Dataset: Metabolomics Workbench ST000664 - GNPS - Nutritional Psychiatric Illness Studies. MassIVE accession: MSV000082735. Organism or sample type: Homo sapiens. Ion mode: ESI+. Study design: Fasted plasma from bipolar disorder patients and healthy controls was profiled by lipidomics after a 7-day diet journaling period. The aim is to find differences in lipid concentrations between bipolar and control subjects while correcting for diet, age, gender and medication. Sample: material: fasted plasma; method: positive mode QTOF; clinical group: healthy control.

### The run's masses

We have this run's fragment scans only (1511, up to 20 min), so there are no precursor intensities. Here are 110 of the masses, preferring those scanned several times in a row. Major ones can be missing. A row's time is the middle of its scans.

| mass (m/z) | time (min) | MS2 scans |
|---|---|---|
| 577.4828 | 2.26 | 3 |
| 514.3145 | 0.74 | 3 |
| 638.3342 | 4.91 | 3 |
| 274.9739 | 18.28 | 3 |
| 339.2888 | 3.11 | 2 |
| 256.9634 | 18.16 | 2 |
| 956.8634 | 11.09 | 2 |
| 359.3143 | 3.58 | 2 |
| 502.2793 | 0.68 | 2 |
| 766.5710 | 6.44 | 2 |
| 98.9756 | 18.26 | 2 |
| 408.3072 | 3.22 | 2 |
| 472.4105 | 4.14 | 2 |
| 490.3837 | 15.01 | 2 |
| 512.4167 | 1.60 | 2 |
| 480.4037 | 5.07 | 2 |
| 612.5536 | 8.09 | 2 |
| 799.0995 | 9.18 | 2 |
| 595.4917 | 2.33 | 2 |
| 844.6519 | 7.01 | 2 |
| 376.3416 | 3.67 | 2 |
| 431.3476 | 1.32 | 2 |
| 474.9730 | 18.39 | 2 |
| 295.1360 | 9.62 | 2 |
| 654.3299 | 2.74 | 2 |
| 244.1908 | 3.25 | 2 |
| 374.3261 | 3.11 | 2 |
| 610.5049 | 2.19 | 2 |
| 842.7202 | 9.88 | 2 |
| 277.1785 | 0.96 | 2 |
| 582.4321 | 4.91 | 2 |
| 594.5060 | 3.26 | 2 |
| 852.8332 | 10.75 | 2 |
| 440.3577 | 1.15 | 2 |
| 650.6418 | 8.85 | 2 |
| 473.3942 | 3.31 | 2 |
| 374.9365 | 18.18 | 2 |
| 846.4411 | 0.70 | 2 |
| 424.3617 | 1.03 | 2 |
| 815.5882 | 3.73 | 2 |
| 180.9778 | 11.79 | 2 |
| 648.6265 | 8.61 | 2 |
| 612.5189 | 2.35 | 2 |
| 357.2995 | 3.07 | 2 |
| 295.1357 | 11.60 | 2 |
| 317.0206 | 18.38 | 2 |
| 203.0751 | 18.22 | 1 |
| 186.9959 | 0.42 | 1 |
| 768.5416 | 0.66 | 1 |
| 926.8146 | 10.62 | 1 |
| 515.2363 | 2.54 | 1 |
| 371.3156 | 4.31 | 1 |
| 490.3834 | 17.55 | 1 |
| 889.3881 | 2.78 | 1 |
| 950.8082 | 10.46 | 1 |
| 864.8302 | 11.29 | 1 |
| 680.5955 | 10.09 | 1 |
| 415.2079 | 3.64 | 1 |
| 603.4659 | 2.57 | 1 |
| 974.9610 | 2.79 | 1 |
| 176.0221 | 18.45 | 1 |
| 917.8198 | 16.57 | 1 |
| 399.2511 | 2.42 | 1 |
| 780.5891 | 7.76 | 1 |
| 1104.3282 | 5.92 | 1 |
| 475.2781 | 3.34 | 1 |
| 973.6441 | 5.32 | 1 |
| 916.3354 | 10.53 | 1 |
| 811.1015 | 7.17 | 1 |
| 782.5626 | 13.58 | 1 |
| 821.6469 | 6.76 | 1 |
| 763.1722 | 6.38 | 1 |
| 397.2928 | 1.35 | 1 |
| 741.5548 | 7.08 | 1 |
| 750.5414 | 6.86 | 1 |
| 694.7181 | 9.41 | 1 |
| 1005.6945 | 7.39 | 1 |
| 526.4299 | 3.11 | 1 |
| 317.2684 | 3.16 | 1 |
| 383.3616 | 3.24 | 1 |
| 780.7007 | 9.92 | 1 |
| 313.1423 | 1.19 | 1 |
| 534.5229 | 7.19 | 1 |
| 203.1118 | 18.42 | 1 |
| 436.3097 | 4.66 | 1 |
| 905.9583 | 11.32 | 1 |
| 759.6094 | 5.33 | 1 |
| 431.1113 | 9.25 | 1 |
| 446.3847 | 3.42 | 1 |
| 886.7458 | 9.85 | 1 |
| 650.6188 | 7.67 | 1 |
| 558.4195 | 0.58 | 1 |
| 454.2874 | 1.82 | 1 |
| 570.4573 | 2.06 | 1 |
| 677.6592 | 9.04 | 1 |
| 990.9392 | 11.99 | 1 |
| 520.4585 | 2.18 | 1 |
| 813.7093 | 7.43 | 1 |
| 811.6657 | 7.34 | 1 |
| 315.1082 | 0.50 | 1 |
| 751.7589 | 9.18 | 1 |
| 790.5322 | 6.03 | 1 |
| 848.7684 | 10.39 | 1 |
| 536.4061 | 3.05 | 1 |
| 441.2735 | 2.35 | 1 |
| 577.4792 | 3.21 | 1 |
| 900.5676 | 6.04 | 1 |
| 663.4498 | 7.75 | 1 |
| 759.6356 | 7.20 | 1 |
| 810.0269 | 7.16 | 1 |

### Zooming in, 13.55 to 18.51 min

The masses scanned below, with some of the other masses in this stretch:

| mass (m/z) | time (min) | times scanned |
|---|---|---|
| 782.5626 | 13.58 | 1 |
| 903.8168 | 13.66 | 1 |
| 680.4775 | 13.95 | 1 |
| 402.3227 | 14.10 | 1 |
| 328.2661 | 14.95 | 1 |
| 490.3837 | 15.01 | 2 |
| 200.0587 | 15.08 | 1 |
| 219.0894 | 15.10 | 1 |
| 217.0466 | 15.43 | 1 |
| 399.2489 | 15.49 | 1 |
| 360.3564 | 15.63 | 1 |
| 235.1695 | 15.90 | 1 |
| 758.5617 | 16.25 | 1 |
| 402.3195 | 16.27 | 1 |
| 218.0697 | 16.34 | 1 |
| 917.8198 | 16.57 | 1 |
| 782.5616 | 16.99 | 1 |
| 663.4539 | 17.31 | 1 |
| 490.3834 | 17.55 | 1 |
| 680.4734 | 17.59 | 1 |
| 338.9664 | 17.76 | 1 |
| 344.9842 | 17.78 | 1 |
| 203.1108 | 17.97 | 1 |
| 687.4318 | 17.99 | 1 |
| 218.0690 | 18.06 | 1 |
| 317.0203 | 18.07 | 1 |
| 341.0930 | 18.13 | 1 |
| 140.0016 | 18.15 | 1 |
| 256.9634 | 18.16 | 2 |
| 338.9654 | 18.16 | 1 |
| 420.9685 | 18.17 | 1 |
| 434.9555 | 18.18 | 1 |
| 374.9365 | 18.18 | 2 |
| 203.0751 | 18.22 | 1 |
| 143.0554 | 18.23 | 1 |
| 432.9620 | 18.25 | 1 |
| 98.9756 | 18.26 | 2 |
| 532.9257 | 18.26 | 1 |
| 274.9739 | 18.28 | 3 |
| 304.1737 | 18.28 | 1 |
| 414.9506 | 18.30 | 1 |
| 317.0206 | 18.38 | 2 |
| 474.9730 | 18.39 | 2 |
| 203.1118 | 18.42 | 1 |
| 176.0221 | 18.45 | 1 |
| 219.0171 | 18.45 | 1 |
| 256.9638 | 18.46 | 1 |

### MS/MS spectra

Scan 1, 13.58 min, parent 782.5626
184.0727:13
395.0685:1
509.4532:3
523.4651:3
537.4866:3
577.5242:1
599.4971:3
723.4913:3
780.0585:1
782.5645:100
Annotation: Tentative composition C42H82NNaO8P+. Likely class: Glycerophospholipids.
Assigned peaks: 509.4532 = C30H62NaO4+ | 723.4913 = C39H73NaO8P+ loss of C3H9N | 782.5645 = C42H82NNaO8P+ precursor

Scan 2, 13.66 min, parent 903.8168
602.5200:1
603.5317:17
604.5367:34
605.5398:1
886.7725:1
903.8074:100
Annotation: Tentative composition C57H108NO6+. The selected precursor is its M+1 isotope peak.

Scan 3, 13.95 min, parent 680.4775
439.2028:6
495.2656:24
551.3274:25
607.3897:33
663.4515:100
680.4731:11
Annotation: Likely Tris(2,4-di-tert-butylphenyl)phosphate, CC(C)(C)c1ccc(OP(=O)(Oc2ccc(C(C)(C)C)cc2C(C)(C)C)Oc2ccc(C(C)(C)C)cc2C(C)(C)C)c(C(C)(C)C)c1 or a close isomer (C42H63O4P, [M+NH4]+). Likely class: Organic phosphoric acids and derivatives.
Assigned peaks: 439.2028 = C26H32O4P+ | 495.2656 = C30H40O4P+ loss of C12H27N | 551.3274 = C34H48O4P+ loss of C8H19N | 607.3897 = C38H56O4P+ loss of C4H11N | 663.4515 = C42H64O4P+ loss of NH3
Chance of each structure for C42H63O4P [M+NH4]+: Tris(2,4-di-tert-butylphenyl)phosphate, CC(C)(C)c1ccc(OP(=O)(Oc2ccc(C(C)(C)C)cc2C(C)(C)C)Oc2ccc(C(C)(C)C)cc2C(C)(C)C)c(C(C)(C)C)c1, p=0.36 | tris(3,5-ditert-butylphenyl) phosphate, CC(C)(C)c1cc(OP(=O)(Oc2cc(C(C)(C)C)cc(C(C)(C)C)c2)Oc2cc(C(C)(C)C)cc(C(C)(C)C)c2)cc(C(C)(C)C)c1, p=0.04 | none of these, p=0.60

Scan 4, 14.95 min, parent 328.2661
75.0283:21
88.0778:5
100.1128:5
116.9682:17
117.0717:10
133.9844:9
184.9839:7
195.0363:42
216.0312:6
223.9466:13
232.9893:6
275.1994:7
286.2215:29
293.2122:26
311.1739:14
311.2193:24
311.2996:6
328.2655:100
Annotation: Precursor loses C3H6 to 286.2215. By mass alone: 100.1128 C6H14N+.

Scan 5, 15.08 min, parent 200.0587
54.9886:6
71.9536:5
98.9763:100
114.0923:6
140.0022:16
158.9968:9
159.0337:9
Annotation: Probably not a sample metabolite as such: calcium adduct ion, CaC7H14NO3+.

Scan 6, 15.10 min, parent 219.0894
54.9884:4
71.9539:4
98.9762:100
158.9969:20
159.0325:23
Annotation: Likely metal adduct ion.

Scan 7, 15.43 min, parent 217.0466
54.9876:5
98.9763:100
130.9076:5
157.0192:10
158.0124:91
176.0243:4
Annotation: Probably not a sample metabolite as such: calcium adduct ion, CaC4H14N2O4Na+.

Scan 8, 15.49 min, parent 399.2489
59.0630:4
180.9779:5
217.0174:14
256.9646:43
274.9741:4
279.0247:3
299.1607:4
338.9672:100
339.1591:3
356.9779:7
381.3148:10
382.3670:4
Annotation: Tentative composition C18H40O7P+. Some main peaks are unassigned, so the spectrum may be mixed.

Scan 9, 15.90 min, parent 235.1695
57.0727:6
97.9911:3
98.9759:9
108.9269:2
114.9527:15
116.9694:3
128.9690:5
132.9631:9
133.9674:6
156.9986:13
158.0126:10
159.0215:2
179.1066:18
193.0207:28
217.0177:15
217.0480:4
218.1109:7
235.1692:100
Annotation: Ion C15H23O2+, likely [M+H]+ of C15H22O2; structure open.

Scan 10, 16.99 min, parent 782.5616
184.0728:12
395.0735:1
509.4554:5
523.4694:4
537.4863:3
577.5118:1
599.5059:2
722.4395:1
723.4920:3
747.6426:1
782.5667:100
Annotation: Tentative composition C42H82NNaO8P+. Likely class: Glycerophospholipids.
Assigned peaks: 523.4694 = C31H64NaO4+ | 723.4920 = C39H73NaO8P+ loss of C3H9N | 782.5667 = C42H82NNaO8P+ precursor

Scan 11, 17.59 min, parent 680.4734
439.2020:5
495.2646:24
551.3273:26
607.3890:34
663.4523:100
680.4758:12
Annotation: Likely Tris(2,4-di-tert-butylphenyl)phosphate, CC(C)(C)c1ccc(OP(=O)(Oc2ccc(C(C)(C)C)cc2C(C)(C)C)Oc2ccc(C(C)(C)C)cc2C(C)(C)C)c(C(C)(C)C)c1 or a close isomer (C42H63O4P, [M+NH4]+). Likely class: Organic phosphoric acids and derivatives.
Assigned peaks: 439.2020 = C26H32O4P+ | 495.2646 = C30H40O4P+ loss of C12H27N | 551.3273 = C34H48O4P+ loss of C8H19N | 607.3890 = C38H56O4P+ loss of C4H11N | 663.4523 = C42H64O4P+ loss of NH3 | 680.4758 = C42H67NO4P+ precursor
Chance of each structure for C42H63O4P [M+NH4]+: Tris(2,4-di-tert-butylphenyl)phosphate, CC(C)(C)c1ccc(OP(=O)(Oc2ccc(C(C)(C)C)cc2C(C)(C)C)Oc2ccc(C(C)(C)C)cc2C(C)(C)C)c(C(C)(C)C)c1, p=0.36 | tris(3,5-ditert-butylphenyl) phosphate, CC(C)(C)c1cc(OP(=O)(Oc2cc(C(C)(C)C)cc(C(C)(C)C)c2)Oc2cc(C(C)(C)C)cc(C(C)(C)C)c2)cc(C(C)(C)C)c1, p=0.04 | none of these, p=0.60

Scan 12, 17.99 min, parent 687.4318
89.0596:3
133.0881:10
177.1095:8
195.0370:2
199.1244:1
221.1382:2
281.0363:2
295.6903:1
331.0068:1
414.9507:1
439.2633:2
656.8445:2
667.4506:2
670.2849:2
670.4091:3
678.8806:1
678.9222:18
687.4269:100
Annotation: Precursor loses NH3 to 670.4091. By mass alone: 89.0596 C4H9O2+. Commonly read as 89.0596 (polyethylene glycol unit), though other structures fit.

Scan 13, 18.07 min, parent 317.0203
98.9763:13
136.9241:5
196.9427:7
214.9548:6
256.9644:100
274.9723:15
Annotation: Likely inorganic or metal-containing ion.

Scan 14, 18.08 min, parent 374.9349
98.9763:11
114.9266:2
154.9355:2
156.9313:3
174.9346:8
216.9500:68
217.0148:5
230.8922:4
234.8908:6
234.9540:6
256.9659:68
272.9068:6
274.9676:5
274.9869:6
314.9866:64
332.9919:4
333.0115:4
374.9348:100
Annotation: Likely inorganic or metal-containing ion.

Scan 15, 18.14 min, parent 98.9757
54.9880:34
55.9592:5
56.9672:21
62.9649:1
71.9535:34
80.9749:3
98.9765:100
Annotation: Likely inorganic or metal-containing ion.

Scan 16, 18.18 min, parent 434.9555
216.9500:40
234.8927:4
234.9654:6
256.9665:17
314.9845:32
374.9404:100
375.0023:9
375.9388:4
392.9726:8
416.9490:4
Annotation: Likely inorganic or metal-containing ion.

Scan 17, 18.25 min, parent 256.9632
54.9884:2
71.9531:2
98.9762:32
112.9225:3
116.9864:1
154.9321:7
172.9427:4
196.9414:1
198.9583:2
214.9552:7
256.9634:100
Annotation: Likely inorganic or metal-containing ion.

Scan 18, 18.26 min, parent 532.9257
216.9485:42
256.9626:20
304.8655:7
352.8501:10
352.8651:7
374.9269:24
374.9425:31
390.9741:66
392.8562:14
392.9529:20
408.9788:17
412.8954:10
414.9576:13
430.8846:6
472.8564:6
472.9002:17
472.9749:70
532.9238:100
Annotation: Likely inorganic or metal-containing ion.

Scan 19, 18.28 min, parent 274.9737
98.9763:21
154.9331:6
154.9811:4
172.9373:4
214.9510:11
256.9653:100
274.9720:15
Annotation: Likely inorganic or metal-containing ion.

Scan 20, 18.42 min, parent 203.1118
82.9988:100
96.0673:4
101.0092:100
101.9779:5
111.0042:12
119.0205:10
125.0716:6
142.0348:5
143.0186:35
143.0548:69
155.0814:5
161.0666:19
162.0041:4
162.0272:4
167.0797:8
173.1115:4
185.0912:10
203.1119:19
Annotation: Precursor loses C3H6 to 161.0666.

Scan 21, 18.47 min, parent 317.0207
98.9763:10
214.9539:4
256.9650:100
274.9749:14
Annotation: Likely inorganic or metal-containing ion.

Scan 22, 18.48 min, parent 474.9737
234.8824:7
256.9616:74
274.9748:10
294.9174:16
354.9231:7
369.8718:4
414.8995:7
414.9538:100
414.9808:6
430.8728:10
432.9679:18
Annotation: Likely inorganic or metal-containing ion. A better scan would help confirm this.

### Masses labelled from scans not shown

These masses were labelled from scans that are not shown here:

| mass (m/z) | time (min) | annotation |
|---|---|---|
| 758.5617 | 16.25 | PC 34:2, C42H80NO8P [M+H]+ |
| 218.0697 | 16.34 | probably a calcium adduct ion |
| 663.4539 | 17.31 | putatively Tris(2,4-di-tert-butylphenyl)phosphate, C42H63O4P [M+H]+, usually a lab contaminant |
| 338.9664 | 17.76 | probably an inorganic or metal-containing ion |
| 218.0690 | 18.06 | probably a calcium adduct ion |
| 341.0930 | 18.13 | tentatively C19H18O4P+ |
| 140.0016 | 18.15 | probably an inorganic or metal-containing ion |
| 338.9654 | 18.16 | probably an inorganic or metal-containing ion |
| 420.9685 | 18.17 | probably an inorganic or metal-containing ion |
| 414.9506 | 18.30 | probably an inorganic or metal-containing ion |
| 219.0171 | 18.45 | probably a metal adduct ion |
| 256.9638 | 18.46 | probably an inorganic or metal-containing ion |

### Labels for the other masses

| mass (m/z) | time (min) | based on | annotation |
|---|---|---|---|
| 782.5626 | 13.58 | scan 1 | tentatively C42H82NNaO8P+ |
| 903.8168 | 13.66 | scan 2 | perhaps an isotope peak of C57H108NO6+ |
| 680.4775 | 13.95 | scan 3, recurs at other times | likely Tris(2,4-di-tert-butylphenyl)phosphate or an isomer, C42H63O4P [M+NH4]+, usually a lab contaminant (perhaps background, or a peak's tail) |
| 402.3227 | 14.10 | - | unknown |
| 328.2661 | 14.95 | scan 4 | unknown |
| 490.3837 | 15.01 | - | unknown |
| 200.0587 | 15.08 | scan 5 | probably a calcium adduct ion |
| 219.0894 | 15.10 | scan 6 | probably a metal adduct ion |
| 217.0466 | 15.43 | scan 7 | probably a calcium adduct ion |
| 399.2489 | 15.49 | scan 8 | tentatively C18H40O7P+ (the spectrum may be mixed) |
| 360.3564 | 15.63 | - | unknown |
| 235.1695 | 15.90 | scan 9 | probably C15H22O2 [M+H]+ |
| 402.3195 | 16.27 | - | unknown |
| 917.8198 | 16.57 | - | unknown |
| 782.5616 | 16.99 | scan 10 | tentatively C42H82NNaO8P+ |
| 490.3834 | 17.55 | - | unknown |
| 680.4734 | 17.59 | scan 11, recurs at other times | likely Tris(2,4-di-tert-butylphenyl)phosphate or an isomer, C42H63O4P [M+NH4]+, usually a lab contaminant (perhaps background, or a peak's tail) |
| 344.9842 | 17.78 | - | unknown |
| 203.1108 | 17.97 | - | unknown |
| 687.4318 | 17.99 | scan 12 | unknown |
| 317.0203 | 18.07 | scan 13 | probably an inorganic or metal-containing ion |
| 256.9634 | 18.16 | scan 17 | probably an inorganic or metal-containing ion |
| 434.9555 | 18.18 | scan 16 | probably an inorganic or metal-containing ion |
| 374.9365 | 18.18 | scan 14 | probably an inorganic or metal-containing ion |
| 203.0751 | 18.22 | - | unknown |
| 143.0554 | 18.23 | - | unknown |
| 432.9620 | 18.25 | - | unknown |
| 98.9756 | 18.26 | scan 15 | probably an inorganic or metal-containing ion |
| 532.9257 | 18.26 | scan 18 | probably an inorganic or metal-containing ion |
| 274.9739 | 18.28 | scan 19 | probably an inorganic or metal-containing ion |
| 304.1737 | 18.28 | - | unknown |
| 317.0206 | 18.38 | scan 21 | probably an inorganic or metal-containing ion |
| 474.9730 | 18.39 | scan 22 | probably an inorganic or metal-containing ion |
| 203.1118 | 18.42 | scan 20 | unknown |
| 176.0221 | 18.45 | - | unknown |